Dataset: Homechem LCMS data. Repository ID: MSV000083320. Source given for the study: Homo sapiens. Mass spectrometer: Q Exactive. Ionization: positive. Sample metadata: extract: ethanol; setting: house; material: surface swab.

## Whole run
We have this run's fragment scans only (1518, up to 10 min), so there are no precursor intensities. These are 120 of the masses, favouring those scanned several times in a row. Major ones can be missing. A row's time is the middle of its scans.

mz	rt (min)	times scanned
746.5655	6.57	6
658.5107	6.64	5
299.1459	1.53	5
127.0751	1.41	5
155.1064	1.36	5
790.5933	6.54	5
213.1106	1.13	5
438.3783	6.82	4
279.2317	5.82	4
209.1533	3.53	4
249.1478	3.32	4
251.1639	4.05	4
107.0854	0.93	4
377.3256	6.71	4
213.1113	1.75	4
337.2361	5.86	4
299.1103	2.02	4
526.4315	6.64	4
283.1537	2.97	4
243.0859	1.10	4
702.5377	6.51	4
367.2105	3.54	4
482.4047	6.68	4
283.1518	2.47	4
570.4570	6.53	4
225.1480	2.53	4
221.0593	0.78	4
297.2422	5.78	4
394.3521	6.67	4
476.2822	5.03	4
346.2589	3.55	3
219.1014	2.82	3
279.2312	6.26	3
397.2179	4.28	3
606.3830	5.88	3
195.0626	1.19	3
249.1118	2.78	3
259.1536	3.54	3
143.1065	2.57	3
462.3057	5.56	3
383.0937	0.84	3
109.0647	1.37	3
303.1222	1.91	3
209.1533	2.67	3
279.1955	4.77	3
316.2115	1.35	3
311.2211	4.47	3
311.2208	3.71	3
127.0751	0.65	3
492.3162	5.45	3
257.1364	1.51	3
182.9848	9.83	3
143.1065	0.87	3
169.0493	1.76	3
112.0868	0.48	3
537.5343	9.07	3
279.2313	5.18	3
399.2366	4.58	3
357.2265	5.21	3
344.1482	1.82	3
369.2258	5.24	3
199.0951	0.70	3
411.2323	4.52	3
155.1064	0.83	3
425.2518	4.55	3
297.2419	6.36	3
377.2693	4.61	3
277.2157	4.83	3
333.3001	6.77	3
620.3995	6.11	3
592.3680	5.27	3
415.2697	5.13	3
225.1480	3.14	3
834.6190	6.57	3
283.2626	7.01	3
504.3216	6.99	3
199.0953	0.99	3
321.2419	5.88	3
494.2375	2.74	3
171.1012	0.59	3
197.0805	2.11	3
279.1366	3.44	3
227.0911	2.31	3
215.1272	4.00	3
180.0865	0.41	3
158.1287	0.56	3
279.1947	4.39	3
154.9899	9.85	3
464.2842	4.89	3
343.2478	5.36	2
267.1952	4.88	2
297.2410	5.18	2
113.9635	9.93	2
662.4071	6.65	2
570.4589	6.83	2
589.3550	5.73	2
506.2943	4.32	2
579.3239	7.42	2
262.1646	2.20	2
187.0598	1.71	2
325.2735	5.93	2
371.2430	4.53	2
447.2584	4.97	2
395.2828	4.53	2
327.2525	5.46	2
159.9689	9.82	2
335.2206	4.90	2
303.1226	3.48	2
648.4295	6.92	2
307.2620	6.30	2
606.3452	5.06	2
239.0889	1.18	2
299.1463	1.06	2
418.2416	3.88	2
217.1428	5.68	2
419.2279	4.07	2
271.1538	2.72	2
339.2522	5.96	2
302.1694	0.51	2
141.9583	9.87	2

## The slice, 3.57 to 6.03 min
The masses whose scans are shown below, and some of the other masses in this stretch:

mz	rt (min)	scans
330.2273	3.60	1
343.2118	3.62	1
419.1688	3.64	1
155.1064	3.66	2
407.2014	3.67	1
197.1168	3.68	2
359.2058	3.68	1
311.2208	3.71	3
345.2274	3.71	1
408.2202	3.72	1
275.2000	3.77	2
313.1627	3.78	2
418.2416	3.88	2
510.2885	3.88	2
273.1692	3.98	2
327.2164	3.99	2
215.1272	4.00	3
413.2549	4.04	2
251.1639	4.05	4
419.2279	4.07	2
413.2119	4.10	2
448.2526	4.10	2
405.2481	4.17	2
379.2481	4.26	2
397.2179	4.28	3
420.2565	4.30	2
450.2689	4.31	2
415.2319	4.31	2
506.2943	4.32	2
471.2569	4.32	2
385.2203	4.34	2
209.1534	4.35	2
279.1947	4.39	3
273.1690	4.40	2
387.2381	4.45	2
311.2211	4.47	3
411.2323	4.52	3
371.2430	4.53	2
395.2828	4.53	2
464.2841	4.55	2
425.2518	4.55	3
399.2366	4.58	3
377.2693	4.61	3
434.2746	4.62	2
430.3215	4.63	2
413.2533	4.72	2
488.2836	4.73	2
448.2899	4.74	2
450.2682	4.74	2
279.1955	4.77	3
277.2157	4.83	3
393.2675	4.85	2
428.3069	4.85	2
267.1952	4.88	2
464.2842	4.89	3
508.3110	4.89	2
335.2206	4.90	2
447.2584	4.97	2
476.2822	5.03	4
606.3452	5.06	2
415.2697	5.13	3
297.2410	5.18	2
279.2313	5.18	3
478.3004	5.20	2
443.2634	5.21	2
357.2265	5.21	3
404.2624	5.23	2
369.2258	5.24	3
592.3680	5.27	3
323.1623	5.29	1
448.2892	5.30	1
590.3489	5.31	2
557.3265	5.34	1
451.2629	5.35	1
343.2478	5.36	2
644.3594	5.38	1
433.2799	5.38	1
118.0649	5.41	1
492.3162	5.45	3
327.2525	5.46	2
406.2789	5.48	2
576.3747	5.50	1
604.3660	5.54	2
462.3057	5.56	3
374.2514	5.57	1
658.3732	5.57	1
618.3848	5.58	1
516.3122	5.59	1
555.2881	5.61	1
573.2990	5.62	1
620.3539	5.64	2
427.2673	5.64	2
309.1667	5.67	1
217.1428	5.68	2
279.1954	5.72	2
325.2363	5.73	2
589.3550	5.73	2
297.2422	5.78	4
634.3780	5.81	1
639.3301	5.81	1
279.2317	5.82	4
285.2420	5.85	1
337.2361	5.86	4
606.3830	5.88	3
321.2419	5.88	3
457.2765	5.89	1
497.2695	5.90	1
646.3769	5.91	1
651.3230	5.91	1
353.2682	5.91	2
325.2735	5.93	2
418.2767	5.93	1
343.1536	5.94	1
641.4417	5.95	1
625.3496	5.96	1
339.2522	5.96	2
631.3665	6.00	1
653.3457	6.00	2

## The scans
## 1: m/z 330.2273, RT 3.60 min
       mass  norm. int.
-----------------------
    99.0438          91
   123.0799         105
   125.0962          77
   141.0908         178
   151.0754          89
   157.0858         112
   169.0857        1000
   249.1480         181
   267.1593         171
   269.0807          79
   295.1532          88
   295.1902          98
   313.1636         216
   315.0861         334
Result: Ion C17H32NO5+, likely [M+NH4]+ of C17H28O5; structure open. Estimated probability 0.77.
Peak assignments:
m/z 295.1902 C17H27O4+ (H2O + NH3 lost)
m/z 267.1593 C15H23O4+
m/z 249.1480 C15H21O3+
m/z 169.0857 C9H13O3+
m/z 157.0858 C8H13O3+
m/z 151.0754 C9H11O2+
m/z 141.0908 C8H13O2+
m/z 99.0438 C5H7O2+

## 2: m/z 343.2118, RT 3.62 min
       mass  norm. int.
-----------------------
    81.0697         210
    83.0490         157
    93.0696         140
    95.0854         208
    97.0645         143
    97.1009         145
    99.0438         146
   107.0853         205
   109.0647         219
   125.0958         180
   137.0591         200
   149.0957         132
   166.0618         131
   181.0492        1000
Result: Tentative composition C18H31O6+. Estimated probability 0.81.
Peak assignments:
m/z 181.0492 C9H9O4+
m/z 166.0618 C9H10O3+•
m/z 149.0957 C10H13O+
m/z 137.0591 C8H9O2+
m/z 109.0647 C7H9O+
m/z 107.0853 C8H11+
m/z 99.0438 C5H7O2+
m/z 97.1009 C7H13+
m/z 97.0645 C6H9O+
m/z 95.0854 C7H11+
m/z 93.0696 C7H9+
m/z 83.0490 C5H7O+
m/z 81.0697 C6H9+

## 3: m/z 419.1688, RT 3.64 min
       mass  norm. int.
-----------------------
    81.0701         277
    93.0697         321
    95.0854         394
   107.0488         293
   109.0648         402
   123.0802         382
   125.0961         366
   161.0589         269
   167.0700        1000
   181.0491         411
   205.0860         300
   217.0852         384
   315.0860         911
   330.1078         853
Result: Tentatively syringaresinol, COc1cc(C2OCC3C(c4cc(OC)c(O)c(OC)c4)OCC23)cc(OC)c1O (C22H26O8, [M+H]+). Estimated probability 0.52.
Chance of each structure for C22H26O8 [M+H]+:
syringaresinol, COc1cc(C2OCC3C(c4cc(OC)c(O)c(OC)c4)OCC23)cc(OC)c1O (0.52)
none of these (0.48)
Peak assignments:
m/z 330.1078 C18H18O6+•
m/z 315.0860 C17H15O6+
m/z 217.0852 C13H13O3+
m/z 205.0860 C12H13O3+
m/z 181.0491 C9H9O4+
m/z 167.0700 C9H11O3+
m/z 161.0589 C10H9O2+
m/z 109.0648 C7H9O+
m/z 107.0488 C7H7O+
m/z 95.0854 C7H11+
m/z 93.0697 C7H9+
m/z 81.0701 C6H9+

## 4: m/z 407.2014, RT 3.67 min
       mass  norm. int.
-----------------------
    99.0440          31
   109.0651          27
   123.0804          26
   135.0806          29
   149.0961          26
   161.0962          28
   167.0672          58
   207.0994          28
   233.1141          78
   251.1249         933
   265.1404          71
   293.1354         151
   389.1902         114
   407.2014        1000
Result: Tentative composition C20H32NaO7+. A better scan would help confirm this. Estimated probability 0.60.
Peak assignments:
m/z 407.2014 precursor
m/z 293.1354 C14H22NaO5+
m/z 265.1404 C13H22NaO4+
m/z 251.1249 C12H20NaO4+
m/z 233.1141 C12H18NaO3+
m/z 167.0672 C7H12NaO3+

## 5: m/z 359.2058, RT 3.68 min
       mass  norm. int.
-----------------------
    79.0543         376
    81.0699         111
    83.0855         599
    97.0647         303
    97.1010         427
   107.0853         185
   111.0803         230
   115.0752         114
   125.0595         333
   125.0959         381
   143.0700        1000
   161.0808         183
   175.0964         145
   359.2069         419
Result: Ion C18H31O7+, likely [M+H]+ of C18H30O7; structure open. Estimated probability 0.86.
Chance of each structure for C18H30O7 [M+H]+:
9-[(8-carboxyoctanoyl)oxy]-9-oxononanoic acid, O=C(O)CCCCCCCC(=O)OC(=O)CCCCCCCC(=O)O (0.13)
none of these (0.87)
Peak assignments:
m/z 359.2069 precursor
m/z 175.0964 C8H15O4+
m/z 161.0808 C7H13O4+
m/z 143.0700 C7H11O3+
m/z 125.0595 C7H9O2+
m/z 115.0752 C6H11O2+
m/z 111.0803 C7H11O+
m/z 107.0853 C8H11+
m/z 97.1010 C7H13+
m/z 97.0647 C6H9O+
m/z 83.0855 C6H11+
m/z 81.0699 C6H9+
m/z 79.0543 C6H7+

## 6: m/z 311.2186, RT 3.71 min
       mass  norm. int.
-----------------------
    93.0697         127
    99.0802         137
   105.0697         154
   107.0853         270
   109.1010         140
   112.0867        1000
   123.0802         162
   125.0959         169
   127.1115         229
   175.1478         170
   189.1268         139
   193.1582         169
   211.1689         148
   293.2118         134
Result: Tentative composition C16H32NaO4+. This spectrum alone may not be enough to confirm it. Estimated probability 0.51.
Peak assignments:
m/z 211.1689 C13H23O2+
m/z 193.1582 C13H21O+
m/z 175.1478 C13H19+
m/z 127.1115 C8H15O+
m/z 109.1010 C8H13+
m/z 107.0853 C8H11+
m/z 105.0697 C8H9+
m/z 99.0802 C6H11O+
m/z 93.0697 C7H9+

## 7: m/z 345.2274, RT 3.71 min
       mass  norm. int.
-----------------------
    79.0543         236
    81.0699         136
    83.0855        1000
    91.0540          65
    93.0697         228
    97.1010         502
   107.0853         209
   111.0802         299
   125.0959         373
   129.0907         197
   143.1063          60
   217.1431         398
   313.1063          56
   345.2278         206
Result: Tentative composition C18H33O6+.
Peak assignments:
m/z 345.2278 precursor
m/z 217.1431 C11H21O4+
m/z 143.1063 C8H15O2+
m/z 129.0907 C7H13O2+
m/z 111.0802 C7H11O+
m/z 107.0853 C8H11+
m/z 97.1010 C7H13+
m/z 93.0697 C7H9+
m/z 91.0540 C7H7+
m/z 83.0855 C6H11+
m/z 81.0699 C6H9+
m/z 79.0543 C6H7+

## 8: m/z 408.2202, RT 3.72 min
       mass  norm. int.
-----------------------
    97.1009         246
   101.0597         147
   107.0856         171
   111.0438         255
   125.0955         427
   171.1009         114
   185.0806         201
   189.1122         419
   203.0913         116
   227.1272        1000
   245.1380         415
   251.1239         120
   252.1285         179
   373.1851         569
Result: Tentative composition C18H34NO9+.
Peak assignments:
m/z 373.1851 C18H29O8+ (H2O + NH3 lost)
m/z 245.1380 C12H21O5+
m/z 227.1272 C12H19O4+
m/z 203.0913 C9H15O5+
m/z 189.1122 C9H17O4+
m/z 185.0806 C9H13O4+
m/z 171.1009 C9H15O3+
m/z 111.0438 C6H7O2+
m/z 107.0856 C8H11+
m/z 101.0597 C5H9O2+
m/z 97.1009 C7H13+

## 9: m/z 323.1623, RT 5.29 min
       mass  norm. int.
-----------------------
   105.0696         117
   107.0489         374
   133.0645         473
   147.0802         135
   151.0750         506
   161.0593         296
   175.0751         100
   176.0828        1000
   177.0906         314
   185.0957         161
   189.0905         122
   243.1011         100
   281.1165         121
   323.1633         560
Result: Precursor loses C3H6 to 281.1165. By mass alone: 105.0696 C8H9+. Ranked ion formulas (unconfirmed): C21H23O3+, score 0.49. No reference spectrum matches.

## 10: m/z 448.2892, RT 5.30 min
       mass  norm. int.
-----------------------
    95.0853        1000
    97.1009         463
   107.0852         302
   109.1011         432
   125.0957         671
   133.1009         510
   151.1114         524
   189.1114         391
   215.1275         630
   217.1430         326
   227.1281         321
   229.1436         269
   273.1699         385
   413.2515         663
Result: Tentative composition C22H42NO8+. Estimated probability 0.62.
Peak assignments:
m/z 413.2515 C22H37O7+ (H2O + NH3 lost)
m/z 273.1699 C14H25O5+
m/z 229.1436 C12H21O4+
m/z 227.1281 C12H19O4+
m/z 217.1430 C11H21O4+
m/z 215.1275 C11H19O4+
m/z 189.1114 C9H17O4+
m/z 151.1114 C10H15O+
m/z 133.1009 C10H13+
m/z 109.1011 C8H13+
m/z 107.0852 C8H11+
m/z 97.1009 C7H13+
m/z 95.0853 C7H11+

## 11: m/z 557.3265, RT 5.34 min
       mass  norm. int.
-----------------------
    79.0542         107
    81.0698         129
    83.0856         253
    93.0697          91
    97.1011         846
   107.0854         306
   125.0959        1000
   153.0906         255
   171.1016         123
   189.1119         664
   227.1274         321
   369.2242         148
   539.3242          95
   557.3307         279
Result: By mass alone: 171.1016 C9H15O3+, 107.0854 C8H11+, 97.1011 C7H13+, 93.0697 C7H9+, 83.0856 C6H11+, 81.0698 C6H9+, 79.0542 C6H7+. Ranked ion formulas (unconfirmed): C36H45O5+, score 0.44. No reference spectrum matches.

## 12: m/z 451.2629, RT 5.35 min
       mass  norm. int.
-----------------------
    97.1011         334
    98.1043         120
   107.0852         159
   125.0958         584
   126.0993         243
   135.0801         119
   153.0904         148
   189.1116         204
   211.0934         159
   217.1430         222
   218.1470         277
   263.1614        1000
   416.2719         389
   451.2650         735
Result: By mass alone: 107.0852 C8H11+, 97.1011 C7H13+. Formula: undetermined. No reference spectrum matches.

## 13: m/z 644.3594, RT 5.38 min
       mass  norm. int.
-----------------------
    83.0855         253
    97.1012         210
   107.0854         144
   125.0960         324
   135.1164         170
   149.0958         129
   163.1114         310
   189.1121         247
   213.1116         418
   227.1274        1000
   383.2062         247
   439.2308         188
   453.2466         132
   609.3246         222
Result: Precursor loses H2O + NH3 to 609.3246. By mass alone: 135.1164 C10H15+, 107.0854 C8H11+, 97.1012 C7H13+, 83.0855 C6H11+. Formula: undetermined. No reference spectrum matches.

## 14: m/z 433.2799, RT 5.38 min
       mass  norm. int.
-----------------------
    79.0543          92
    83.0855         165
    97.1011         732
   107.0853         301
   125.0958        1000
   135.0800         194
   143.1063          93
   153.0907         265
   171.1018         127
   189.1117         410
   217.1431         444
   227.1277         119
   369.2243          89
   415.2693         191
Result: Ion C22H41O8+, likely [M+H]+ of C22H40O8; structure open. Estimated probability 0.85.
Peak assignments:
m/z 415.2693 C22H39O7+ (H2O lost)
m/z 227.1277 C12H19O4+
m/z 217.1431 C11H21O4+
m/z 189.1117 C9H17O4+
m/z 171.1018 C9H15O3+
m/z 153.0907 C9H13O2+
m/z 143.1063 C8H15O2+
m/z 107.0853 C8H11+
m/z 97.1011 C7H13+
m/z 83.0855 C6H11+
m/z 79.0543 C6H7+

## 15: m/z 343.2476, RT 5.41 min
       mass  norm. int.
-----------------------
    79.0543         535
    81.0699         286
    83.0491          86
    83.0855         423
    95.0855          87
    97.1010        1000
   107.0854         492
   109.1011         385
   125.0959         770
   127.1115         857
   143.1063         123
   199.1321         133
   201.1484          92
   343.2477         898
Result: Tentative composition C19H35O5+.
Peak assignments:
m/z 343.2477 precursor
m/z 201.1484 C11H21O3+
m/z 199.1321 C11H19O3+
m/z 143.1063 C8H15O2+
m/z 127.1115 C8H15O+
m/z 109.1011 C8H13+
m/z 107.0854 C8H11+
m/z 97.1010 C7H13+
m/z 95.0855 C7H11+
m/z 83.0855 C6H11+
m/z 83.0491 C5H7O+
m/z 81.0699 C6H9+
m/z 79.0543 C6H7+

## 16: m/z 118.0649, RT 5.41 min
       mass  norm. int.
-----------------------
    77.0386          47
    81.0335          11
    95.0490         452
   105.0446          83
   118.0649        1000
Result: Tentative composition C8H8N+.

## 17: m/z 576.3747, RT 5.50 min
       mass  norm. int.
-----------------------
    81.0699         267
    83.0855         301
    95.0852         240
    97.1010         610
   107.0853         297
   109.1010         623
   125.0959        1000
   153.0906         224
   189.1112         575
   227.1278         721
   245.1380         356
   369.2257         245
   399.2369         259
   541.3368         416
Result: Tentative composition C29H54NO10+.
Peak assignments:
m/z 541.3368 C29H49O9+ (H2O + NH3 lost)
m/z 399.2369 C21H35O7+
m/z 369.2257 C20H33O6+
m/z 245.1380 C12H21O5+
m/z 227.1278 C12H19O4+
m/z 189.1112 C9H17O4+
m/z 153.0906 C9H13O2+
m/z 109.1010 C8H13+
m/z 107.0853 C8H11+
m/z 97.1010 C7H13+
m/z 95.0852 C7H11+
m/z 83.0855 C6H11+
m/z 81.0699 C6H9+

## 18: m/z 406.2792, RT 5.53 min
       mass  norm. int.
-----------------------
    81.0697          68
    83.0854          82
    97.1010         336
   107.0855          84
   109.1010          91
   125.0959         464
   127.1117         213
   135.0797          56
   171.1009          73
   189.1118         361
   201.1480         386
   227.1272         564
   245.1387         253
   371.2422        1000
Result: Tentative composition C20H40NO7+.
Peak assignments:
m/z 371.2422 C20H35O6+ (H2O + NH3 lost)
m/z 245.1387 C12H21O5+
m/z 201.1480 C11H21O3+
m/z 189.1118 C9H17O4+
m/z 171.1009 C9H15O3+
m/z 127.1117 C8H15O+
m/z 109.1010 C8H13+
m/z 107.0855 C8H11+
m/z 97.1010 C7H13+
m/z 83.0854 C6H11+
m/z 81.0697 C6H9+

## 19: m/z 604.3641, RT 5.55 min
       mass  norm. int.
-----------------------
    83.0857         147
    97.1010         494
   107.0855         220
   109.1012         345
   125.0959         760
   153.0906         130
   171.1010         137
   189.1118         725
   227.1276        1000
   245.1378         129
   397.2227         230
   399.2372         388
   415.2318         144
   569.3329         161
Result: Tentative composition C30H54NO11+.
Peak assignments:
m/z 569.3329 C30H49O10+ (H2O + NH3 lost)
m/z 415.2318 C21H35O8+
m/z 399.2372 C21H35O7+
m/z 397.2227 C21H33O7+
m/z 245.1378 C12H21O5+
m/z 227.1276 C12H19O4+
m/z 189.1118 C9H17O4+
m/z 171.1010 C9H15O3+
m/z 153.0906 C9H13O2+
m/z 109.1012 C8H13+
m/z 107.0855 C8H11+
m/z 97.1010 C7H13+
m/z 83.0857 C6H11+

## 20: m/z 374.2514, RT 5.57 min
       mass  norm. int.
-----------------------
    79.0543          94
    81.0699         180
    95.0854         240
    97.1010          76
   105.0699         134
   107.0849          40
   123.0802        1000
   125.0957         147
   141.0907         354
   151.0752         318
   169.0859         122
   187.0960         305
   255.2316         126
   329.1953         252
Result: Ranked ion formulas (unconfirmed): C19H36NO6+, score 0.65. Under C19H36NO6+: assigned product ions: 329.1953 C17H29O6+, 255.2316 C16H31O2+, 187.0960 C9H15O4+, 169.0859 C9H13O3+, 151.0752 C9H11O2+, 141.0907 C8H13O2+, 105.0699 C8H9+, 97.1010 C7H13+, 95.0854 C7H11+, 81.0699 C6H9+, 79.0543 C6H7+. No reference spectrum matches.

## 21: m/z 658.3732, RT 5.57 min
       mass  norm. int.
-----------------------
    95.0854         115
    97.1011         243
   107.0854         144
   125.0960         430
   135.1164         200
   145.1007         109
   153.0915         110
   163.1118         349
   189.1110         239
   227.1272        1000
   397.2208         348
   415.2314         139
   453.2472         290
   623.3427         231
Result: By mass alone: 163.1118 C11H15O+, 153.0915 C9H13O2+, 145.1007 C11H13+, 135.1164 C10H15+, 107.0854 C8H11+, 97.1011 C7H13+, 95.0854 C7H11+. Formula: undetermined. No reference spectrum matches.

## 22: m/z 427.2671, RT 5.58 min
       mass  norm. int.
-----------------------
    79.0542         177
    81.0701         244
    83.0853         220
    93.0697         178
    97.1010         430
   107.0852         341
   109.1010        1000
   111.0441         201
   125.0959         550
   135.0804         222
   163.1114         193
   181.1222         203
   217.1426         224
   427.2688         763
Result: Ranked ion formulas (unconfirmed): C23H39O7+, score 0.78. Under C23H39O7+: fragments: 217.1426 C11H21O4+, 181.1222 C11H17O2+, 163.1114 C11H15O+, 111.0441 C6H7O2+, 109.1010 C8H13+, 107.0852 C8H11+, 97.1010 C7H13+, 93.0697 C7H9+, 83.0853 C6H11+, 81.0701 C6H9+, 79.0542 C6H7+. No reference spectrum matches. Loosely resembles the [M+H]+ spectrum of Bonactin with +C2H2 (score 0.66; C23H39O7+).

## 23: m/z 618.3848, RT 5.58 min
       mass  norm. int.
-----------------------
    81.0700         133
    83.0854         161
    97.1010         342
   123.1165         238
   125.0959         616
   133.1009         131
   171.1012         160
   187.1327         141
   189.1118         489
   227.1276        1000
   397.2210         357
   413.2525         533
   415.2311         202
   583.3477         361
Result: Tentative composition C31H56NO11+.
Peak assignments:
m/z 583.3477 C31H51O10+ (H2O + NH3 lost)
m/z 415.2311 C21H35O8+
m/z 413.2525 C22H37O7+
m/z 397.2210 C21H33O7+
m/z 227.1276 C12H19O4+
m/z 189.1118 C9H17O4+
m/z 187.1327 C10H19O3+
m/z 171.1012 C9H15O3+
m/z 133.1009 C10H13+
m/z 123.1165 C9H15+
m/z 97.1010 C7H13+
m/z 83.0854 C6H11+
m/z 81.0700 C6H9+

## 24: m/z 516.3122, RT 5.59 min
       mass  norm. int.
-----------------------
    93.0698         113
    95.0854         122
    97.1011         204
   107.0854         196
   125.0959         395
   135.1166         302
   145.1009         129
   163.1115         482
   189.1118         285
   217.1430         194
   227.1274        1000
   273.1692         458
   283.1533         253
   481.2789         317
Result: By mass alone: 163.1115 C11H15O+, 145.1009 C11H13+, 135.1166 C10H15+, 107.0854 C8H11+, 97.1011 C7H13+, 95.0854 C7H11+, 93.0698 C7H9+. Formula: undetermined. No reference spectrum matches.

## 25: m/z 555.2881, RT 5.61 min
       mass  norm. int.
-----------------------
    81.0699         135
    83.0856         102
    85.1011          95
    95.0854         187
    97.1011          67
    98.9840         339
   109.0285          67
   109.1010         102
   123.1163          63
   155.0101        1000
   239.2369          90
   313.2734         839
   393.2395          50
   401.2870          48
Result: Likely the lipid LPI 16:0 (C25H49O12P, [M+H-H2O]+). Estimated probability 0.81.
Peak assignments:
m/z 393.2395 C19H38O6P+
m/z 313.2734 C19H37O3+
m/z 239.2369 C16H31O+
m/z 155.0101 C3H8O5P+
m/z 123.1163 C9H15+
m/z 109.1010 C8H13+
m/z 109.0285 C6H5O2+
m/z 98.9840 H4O4P+
m/z 97.1011 C7H13+
m/z 95.0854 C7H11+
m/z 85.1011 C6H13+
m/z 83.0856 C6H11+
m/z 81.0699 C6H9+

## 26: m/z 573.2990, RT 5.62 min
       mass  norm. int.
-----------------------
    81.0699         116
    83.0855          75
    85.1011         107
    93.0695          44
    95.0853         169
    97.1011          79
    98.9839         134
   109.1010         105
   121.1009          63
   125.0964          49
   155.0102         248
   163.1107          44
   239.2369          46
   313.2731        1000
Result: Comes out with scan 25, and the two masses fit one molecule, C25H49O12P, as [M+H-H2O]+ there and [M+H]+ here. So this ion is probably C25H50O12P+.
Peak assignments:
m/z 313.2731 C19H37O3+
m/z 239.2369 C16H31O+
m/z 163.1107 C11H15O+
m/z 155.0102 C3H8O5P+
m/z 109.1010 C8H13+
m/z 98.9839 H4O4P+
m/z 97.1011 C7H13+
m/z 95.0853 C7H11+
m/z 93.0695 C7H9+
m/z 85.1011 C6H13+
m/z 83.0855 C6H11+
m/z 81.0699 C6H9+

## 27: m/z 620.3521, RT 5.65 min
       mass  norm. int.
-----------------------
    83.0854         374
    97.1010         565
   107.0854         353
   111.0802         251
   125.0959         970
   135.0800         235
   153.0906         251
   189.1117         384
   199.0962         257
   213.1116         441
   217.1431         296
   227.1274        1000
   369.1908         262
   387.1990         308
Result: By mass alone: 111.0802 C7H11O+, 107.0854 C8H11+, 97.1010 C7H13+, 83.0854 C6H11+. Ranked ion formulas (unconfirmed): C32H50N3O9+, score 0.10. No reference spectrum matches.

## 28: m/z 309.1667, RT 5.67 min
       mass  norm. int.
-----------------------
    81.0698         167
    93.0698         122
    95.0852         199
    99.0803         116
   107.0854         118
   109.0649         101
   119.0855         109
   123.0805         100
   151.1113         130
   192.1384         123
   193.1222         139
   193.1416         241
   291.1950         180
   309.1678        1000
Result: The ion is C15H26NaO5+. Another ion of the same compound would help confirm this. Estimated probability 0.92.
Peak assignments:
m/z 309.1678 precursor
m/z 193.1222 C12H17O2+
m/z 151.1113 C10H15O+
m/z 119.0855 C9H11+
m/z 109.0649 C7H9O+
m/z 107.0854 C8H11+
m/z 99.0803 C6H11O+
m/z 95.0852 C7H11+
m/z 93.0698 C7H9+
m/z 81.0698 C6H9+

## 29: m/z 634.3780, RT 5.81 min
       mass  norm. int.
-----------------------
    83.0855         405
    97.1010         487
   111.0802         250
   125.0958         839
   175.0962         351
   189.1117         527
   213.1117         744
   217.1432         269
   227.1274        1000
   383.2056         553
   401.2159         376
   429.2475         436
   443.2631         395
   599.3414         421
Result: Ion C31H56NO12+, likely [M+NH4]+ of C31H52O12; structure open. Estimated probability 0.88.
Peak assignments:
m/z 599.3414 C31H51O11+ (H2O + NH3 lost)
m/z 443.2631 C23H39O8+
m/z 429.2475 C22H37O8+
m/z 401.2159 C20H33O8+
m/z 383.2056 C20H31O7+
m/z 227.1274 C12H19O4+
m/z 217.1432 C11H21O4+
m/z 213.1117 C11H17O4+
m/z 189.1117 C9H17O4+
m/z 175.0962 C8H15O4+
m/z 111.0802 C7H11O+
m/z 97.1010 C7H13+
m/z 83.0855 C6H11+

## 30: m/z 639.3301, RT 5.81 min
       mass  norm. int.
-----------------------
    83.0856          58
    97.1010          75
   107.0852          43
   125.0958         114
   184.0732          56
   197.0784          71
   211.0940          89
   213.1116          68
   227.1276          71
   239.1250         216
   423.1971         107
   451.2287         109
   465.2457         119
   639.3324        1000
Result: Ion C31H52NaO12+, likely [M+Na]+ of C31H52O12; structure open. Another ion of the same compound would help confirm this. Estimated probability 0.81.
Peak assignments:
m/z 639.3324 precursor
m/z 451.2287 C22H36NaO8+
m/z 423.1971 C20H32NaO8+
m/z 239.1250 C11H20NaO4+
m/z 227.1276 C12H19O4+
m/z 213.1116 C11H17O4+
m/z 211.0940 C9H16NaO4+
m/z 197.0784 C8H14NaO4+
m/z 107.0852 C8H11+
m/z 97.1010 C7H13+
m/z 83.0856 C6H11+

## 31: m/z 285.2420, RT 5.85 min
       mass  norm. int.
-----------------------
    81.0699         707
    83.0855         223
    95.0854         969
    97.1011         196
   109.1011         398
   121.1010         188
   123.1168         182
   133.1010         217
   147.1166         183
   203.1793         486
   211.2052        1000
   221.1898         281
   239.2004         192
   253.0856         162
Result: Ion C17H33O3+, likely [M+H]+ of C17H32O3; structure open. Estimated probability 0.74.
Peak assignments:
m/z 239.2004 C15H27O2+ (C2H6O lost)
m/z 221.1898 C15H25O+
m/z 211.2052 C14H27O+ (C3H6O2 lost)
m/z 203.1793 C15H23+
m/z 147.1166 C11H15+
m/z 133.1010 C10H13+
m/z 123.1168 C9H15+
m/z 109.1011 C8H13+
m/z 97.1011 C7H13+
m/z 95.0854 C7H11+
m/z 83.0855 C6H11+
m/z 81.0699 C6H9+

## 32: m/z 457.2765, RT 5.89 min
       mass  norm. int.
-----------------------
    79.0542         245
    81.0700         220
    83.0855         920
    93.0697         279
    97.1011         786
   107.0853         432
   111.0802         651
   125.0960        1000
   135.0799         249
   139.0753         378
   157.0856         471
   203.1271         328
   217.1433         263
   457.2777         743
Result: By mass alone: 157.0856 C8H13O3+, 107.0853 C8H11+, 97.1011 C7H13+, 93.0697 C7H9+, 83.0855 C6H11+, 81.0700 C6H9+, 79.0542 C6H7+. Ranked ion formulas (unconfirmed): C24H41O8+, score 0.23; C22H42NaO8+, score 0.09. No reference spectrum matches. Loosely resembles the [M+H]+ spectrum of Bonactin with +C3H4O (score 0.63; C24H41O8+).

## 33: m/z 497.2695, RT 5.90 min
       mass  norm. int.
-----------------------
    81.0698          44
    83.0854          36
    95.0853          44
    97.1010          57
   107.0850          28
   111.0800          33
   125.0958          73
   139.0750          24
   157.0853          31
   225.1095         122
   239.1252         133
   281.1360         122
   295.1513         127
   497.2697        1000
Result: Ion C24H42NaO9+, likely [M+Na]+ of C24H42O9; structure open. Estimated probability 0.82.
Peak assignments:
m/z 497.2697 precursor
m/z 295.1513 C14H24NaO5+
m/z 281.1360 C13H22NaO5+
m/z 239.1252 C11H20NaO4+
m/z 225.1095 C10H18NaO4+
m/z 157.0853 C8H13O3+
m/z 139.0750 C8H11O2+
m/z 111.0800 C7H11O+
m/z 107.0850 C8H11+
m/z 97.1010 C7H13+
m/z 95.0853 C7H11+
m/z 83.0854 C6H11+
m/z 81.0698 C6H9+

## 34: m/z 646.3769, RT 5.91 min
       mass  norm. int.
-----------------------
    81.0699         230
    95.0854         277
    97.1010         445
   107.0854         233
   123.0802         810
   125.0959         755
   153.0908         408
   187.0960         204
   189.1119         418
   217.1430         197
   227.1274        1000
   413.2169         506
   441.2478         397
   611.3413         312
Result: Ion C32H56NO12+, likely [M+NH4]+ of C32H52O12; structure open. Estimated probability 0.80.
Peak assignments:
m/z 611.3413 C32H51O11+ (H2O + NH3 lost)
m/z 441.2478 C23H37O8+
m/z 413.2169 C21H33O8+
m/z 227.1274 C12H19O4+
m/z 217.1430 C11H21O4+
m/z 189.1119 C9H17O4+
m/z 187.0960 C9H15O4+
m/z 153.0908 C9H13O2+
m/z 107.0854 C8H11+
m/z 97.1010 C7H13+
m/z 95.0854 C7H11+
m/z 81.0699 C6H9+

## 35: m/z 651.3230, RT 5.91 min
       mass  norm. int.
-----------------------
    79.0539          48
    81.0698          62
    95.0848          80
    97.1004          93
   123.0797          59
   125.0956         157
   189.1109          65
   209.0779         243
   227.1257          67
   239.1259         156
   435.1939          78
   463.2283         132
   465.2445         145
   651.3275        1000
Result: By mass alone: 97.1004 C7H13+, 95.0848 C7H11+, 81.0698 C6H9+, 79.0539 C6H7+. Formula: undetermined. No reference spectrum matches.

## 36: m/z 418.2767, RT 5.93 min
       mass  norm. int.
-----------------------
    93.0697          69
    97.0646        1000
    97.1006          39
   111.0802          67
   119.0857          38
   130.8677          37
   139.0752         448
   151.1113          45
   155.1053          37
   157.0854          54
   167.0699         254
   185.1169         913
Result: By mass alone: 111.0802 C7H11O+, 97.0646 C6H9O+, 93.0697 C7H9+. Ranked ion formulas (unconfirmed): C19H41NNaO7+, score 0.41. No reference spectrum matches.

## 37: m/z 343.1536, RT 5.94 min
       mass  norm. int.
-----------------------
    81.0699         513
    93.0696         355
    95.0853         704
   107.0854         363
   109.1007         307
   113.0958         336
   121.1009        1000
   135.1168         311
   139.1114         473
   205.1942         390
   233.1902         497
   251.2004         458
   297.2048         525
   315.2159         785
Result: Tentative composition C20H23O5+. A better scan would help confirm this. Estimated probability 0.86.
Peak assignments:
m/z 139.1114 C9H15O+
m/z 135.1168 C10H15+
m/z 113.0958 C7H13O+
m/z 109.1007 C8H13+
m/z 107.0854 C8H11+
m/z 95.0853 C7H11+
m/z 93.0696 C7H9+
m/z 81.0699 C6H9+

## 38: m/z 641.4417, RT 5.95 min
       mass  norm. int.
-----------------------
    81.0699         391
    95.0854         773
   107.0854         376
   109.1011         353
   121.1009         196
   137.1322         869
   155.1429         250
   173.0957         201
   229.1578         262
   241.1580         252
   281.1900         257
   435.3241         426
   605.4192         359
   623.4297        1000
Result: Tentative composition C39H61O7+. Another ion of the same compound would help confirm this. Estimated probability 0.69.
Peak assignments:
m/z 623.4297 C39H59O6+ (H2O lost)
m/z 605.4192 C39H57O5+ (2 H2O lost)
m/z 435.3241 C30H43O2+
m/z 281.1900 C20H25O+
m/z 241.1580 C17H21O+
m/z 229.1578 C16H21O+
m/z 173.0957 C12H13O+
m/z 155.1429 C10H19O+
m/z 137.1322 C10H17+
m/z 109.1011 C8H13+
m/z 107.0854 C8H11+
m/z 95.0854 C7H11+
m/z 81.0699 C6H9+

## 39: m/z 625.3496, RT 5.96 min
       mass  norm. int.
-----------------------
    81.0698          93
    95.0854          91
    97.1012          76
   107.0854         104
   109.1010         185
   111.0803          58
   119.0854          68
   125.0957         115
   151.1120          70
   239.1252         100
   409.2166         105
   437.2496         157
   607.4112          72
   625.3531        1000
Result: By mass alone: 151.1120 C10H15O+, 119.0854 C9H11+, 111.0803 C7H11O+, 109.1010 C8H13+, 107.0854 C8H11+, 97.1012 C7H13+, 95.0854 C7H11+, 81.0698 C6H9+. Formula: undetermined. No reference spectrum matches.

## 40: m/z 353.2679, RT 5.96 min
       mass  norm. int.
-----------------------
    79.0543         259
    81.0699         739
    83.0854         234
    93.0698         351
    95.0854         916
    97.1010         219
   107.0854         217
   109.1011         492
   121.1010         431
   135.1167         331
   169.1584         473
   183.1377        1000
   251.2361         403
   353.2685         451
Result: Tentatively the lipid MG 18:2;O (C21H38O5, [M+H-H2O]+). Estimated probability 0.55.
Peak assignments:
m/z 353.2685 precursor
m/z 251.2361 C17H31O+
m/z 183.1377 C11H19O2+
m/z 169.1584 C11H21O+
m/z 135.1167 C10H15+
m/z 109.1011 C8H13+
m/z 107.0854 C8H11+
m/z 97.1010 C7H13+
m/z 95.0854 C7H11+
m/z 93.0698 C7H9+
m/z 83.0854 C6H11+
m/z 81.0699 C6H9+
m/z 79.0543 C6H7+

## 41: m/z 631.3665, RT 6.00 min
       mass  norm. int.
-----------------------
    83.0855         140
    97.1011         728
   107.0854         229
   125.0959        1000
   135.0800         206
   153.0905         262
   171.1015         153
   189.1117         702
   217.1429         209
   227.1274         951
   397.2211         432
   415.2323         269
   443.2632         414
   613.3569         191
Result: Ion C32H55O12+, likely [M+H]+ of C32H54O12; structure open. Estimated probability 0.81.
Peak assignments:
m/z 613.3569 C32H53O11+ (H2O lost)
m/z 443.2632 C23H39O8+
m/z 415.2323 C21H35O8+
m/z 397.2211 C21H33O7+
m/z 227.1274 C12H19O4+
m/z 217.1429 C11H21O4+
m/z 189.1117 C9H17O4+
m/z 171.1015 C9H15O3+
m/z 153.0905 C9H13O2+
m/z 107.0854 C8H11+
m/z 97.1011 C7H13+
m/z 83.0855 C6H11+

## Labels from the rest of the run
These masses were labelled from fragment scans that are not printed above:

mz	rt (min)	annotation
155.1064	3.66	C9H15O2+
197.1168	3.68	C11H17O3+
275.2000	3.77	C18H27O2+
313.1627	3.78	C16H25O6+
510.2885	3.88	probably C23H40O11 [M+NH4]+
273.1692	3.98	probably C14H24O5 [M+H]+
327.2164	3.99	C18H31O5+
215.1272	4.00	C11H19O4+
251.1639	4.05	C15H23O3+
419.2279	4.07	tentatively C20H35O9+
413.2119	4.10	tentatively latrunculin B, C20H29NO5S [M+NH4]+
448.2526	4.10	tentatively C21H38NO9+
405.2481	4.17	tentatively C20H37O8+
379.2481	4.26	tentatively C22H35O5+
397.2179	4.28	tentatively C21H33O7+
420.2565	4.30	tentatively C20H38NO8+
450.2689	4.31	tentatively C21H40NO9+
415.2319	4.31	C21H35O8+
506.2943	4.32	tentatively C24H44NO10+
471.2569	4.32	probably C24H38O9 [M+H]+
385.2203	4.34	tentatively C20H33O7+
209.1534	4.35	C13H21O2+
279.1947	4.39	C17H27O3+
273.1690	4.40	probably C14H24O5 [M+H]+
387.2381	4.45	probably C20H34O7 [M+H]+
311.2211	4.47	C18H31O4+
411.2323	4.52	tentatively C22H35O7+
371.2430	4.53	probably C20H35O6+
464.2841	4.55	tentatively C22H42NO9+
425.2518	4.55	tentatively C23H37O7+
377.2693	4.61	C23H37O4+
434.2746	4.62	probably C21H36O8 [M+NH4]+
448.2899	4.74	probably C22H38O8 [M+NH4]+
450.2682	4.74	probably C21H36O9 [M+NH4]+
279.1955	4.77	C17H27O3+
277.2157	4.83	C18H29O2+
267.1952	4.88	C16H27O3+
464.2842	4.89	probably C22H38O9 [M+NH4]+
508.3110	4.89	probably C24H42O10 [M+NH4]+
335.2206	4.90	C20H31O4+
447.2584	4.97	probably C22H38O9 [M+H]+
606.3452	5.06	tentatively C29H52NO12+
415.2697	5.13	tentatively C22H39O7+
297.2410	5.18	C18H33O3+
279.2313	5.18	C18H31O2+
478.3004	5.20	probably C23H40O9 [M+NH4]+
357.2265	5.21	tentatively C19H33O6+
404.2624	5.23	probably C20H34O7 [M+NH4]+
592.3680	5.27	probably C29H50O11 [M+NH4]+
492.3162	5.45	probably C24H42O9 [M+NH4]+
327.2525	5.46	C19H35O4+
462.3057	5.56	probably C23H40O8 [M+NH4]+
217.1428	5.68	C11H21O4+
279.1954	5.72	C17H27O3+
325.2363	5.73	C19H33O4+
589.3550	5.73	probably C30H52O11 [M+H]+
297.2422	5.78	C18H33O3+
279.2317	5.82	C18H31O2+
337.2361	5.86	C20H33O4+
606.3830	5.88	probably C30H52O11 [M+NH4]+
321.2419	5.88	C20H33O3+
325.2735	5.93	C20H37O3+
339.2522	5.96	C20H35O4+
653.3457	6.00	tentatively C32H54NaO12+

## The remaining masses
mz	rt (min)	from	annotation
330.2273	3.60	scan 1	probably C17H28O5 [M+NH4]+
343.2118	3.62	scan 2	tentatively C18H31O6+
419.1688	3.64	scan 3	tentatively syringaresinol, C22H26O8 [M+H]+
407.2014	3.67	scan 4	tentatively C20H32NaO7+
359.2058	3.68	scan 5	probably C18H30O7 [M+H]+
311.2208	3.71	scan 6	tentatively C16H32NaO4+
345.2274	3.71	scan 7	tentatively C18H33O6+
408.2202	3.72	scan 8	tentatively C18H34NO9+
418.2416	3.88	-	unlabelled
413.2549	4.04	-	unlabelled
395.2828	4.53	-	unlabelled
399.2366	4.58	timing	probably [M+H-H2O]+ of the molecule that gives 434.2746 (C21H36O8)
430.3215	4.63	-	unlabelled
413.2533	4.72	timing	probably [M+H-H2O]+ of the molecule that gives 448.2899 (C22H38O8)
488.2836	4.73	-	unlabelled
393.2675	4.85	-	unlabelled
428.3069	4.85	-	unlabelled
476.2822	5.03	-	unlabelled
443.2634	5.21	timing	probably [M+H-H2O]+ of the molecule that gives 478.3004 (C23H40O9)
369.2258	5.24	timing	probably [M+H-H2O]+ of the molecule that gives 404.2624 (C20H34O7)
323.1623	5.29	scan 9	unlabelled
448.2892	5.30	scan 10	tentatively C22H42NO8+
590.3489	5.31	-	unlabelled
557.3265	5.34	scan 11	unlabelled
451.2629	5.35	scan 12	unlabelled
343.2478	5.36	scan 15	tentatively C19H35O5+
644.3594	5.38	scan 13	unlabelled
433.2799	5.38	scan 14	probably C22H40O8 [M+H]+
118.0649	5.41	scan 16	tentatively C8H8N+
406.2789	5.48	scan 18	tentatively C20H40NO7+
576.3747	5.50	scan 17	tentatively C29H54NO10+
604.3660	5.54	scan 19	tentatively C30H54NO11+
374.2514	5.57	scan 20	unlabelled
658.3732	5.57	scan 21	unlabelled
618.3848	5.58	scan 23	tentatively C31H56NO11+
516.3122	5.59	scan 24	unlabelled
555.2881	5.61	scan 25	likely LPI 16:0, C25H49O12P [M+H-H2O]+
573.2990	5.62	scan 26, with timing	probably [M+H]+ of the molecule that gives 555.2881 (likely LPI 16:0)
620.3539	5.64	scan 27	unlabelled
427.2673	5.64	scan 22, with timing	probably [M+H-H2O]+ of the molecule that gives 462.3057 (C23H40O8)
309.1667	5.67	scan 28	probably C15H26NaO5+
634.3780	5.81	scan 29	probably C31H52O12 [M+NH4]+
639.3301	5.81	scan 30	probably C31H52O12 [M+Na]+
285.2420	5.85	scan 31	probably C17H32O3 [M+H]+
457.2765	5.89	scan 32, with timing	probably [M+H-H2O]+ of the molecule that gives 497.2695 (C24H42O9)
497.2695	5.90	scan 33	probably C24H42O9 [M+Na]+
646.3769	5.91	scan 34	probably C32H52O12 [M+NH4]+
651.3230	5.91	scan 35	unlabelled
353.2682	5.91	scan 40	tentatively MG 18:2;O, C21H38O5 [M+H-H2O]+
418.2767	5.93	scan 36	unlabelled
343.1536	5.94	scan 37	tentatively C20H23O5+
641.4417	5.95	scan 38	tentatively C39H61O7+
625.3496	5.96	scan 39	unlabelled
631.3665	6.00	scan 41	probably C32H54O12 [M+H]+

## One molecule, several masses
- At 4.62 min, 2 masses probably come from one molecule, C21H36O8: 434.2746 [M+NH4]+ and 399.2366 [M+H-H2O]+.
- At 4.74 min, 2 masses probably come from one molecule, C22H38O8: 448.2899 [M+NH4]+ and 413.2533 [M+H-H2O]+.
- At 5.20 min, 2 masses probably come from one molecule, C23H40O9: 478.3004 [M+NH4]+ and 443.2634 [M+H-H2O]+.
- At 5.23 min, 2 masses probably come from one molecule, C20H34O7: 404.2624 [M+NH4]+ and 369.2258 [M+H-H2O]+.
- At 5.56 min, 2 masses probably come from one molecule, C23H40O8: 462.3057 [M+NH4]+ and 427.2673 [M+H-H2O]+.
- At 5.61 min, 2 masses probably come from one molecule, likely LPI 16:0 (C25H49O12P): 555.2881 [M+H-H2O]+ and 573.2990 [M+H]+.
- At 5.90 min, 2 masses probably come from one molecule, C24H42O9: 497.2695 [M+Na]+ and 457.2765 [M+H-H2O]+.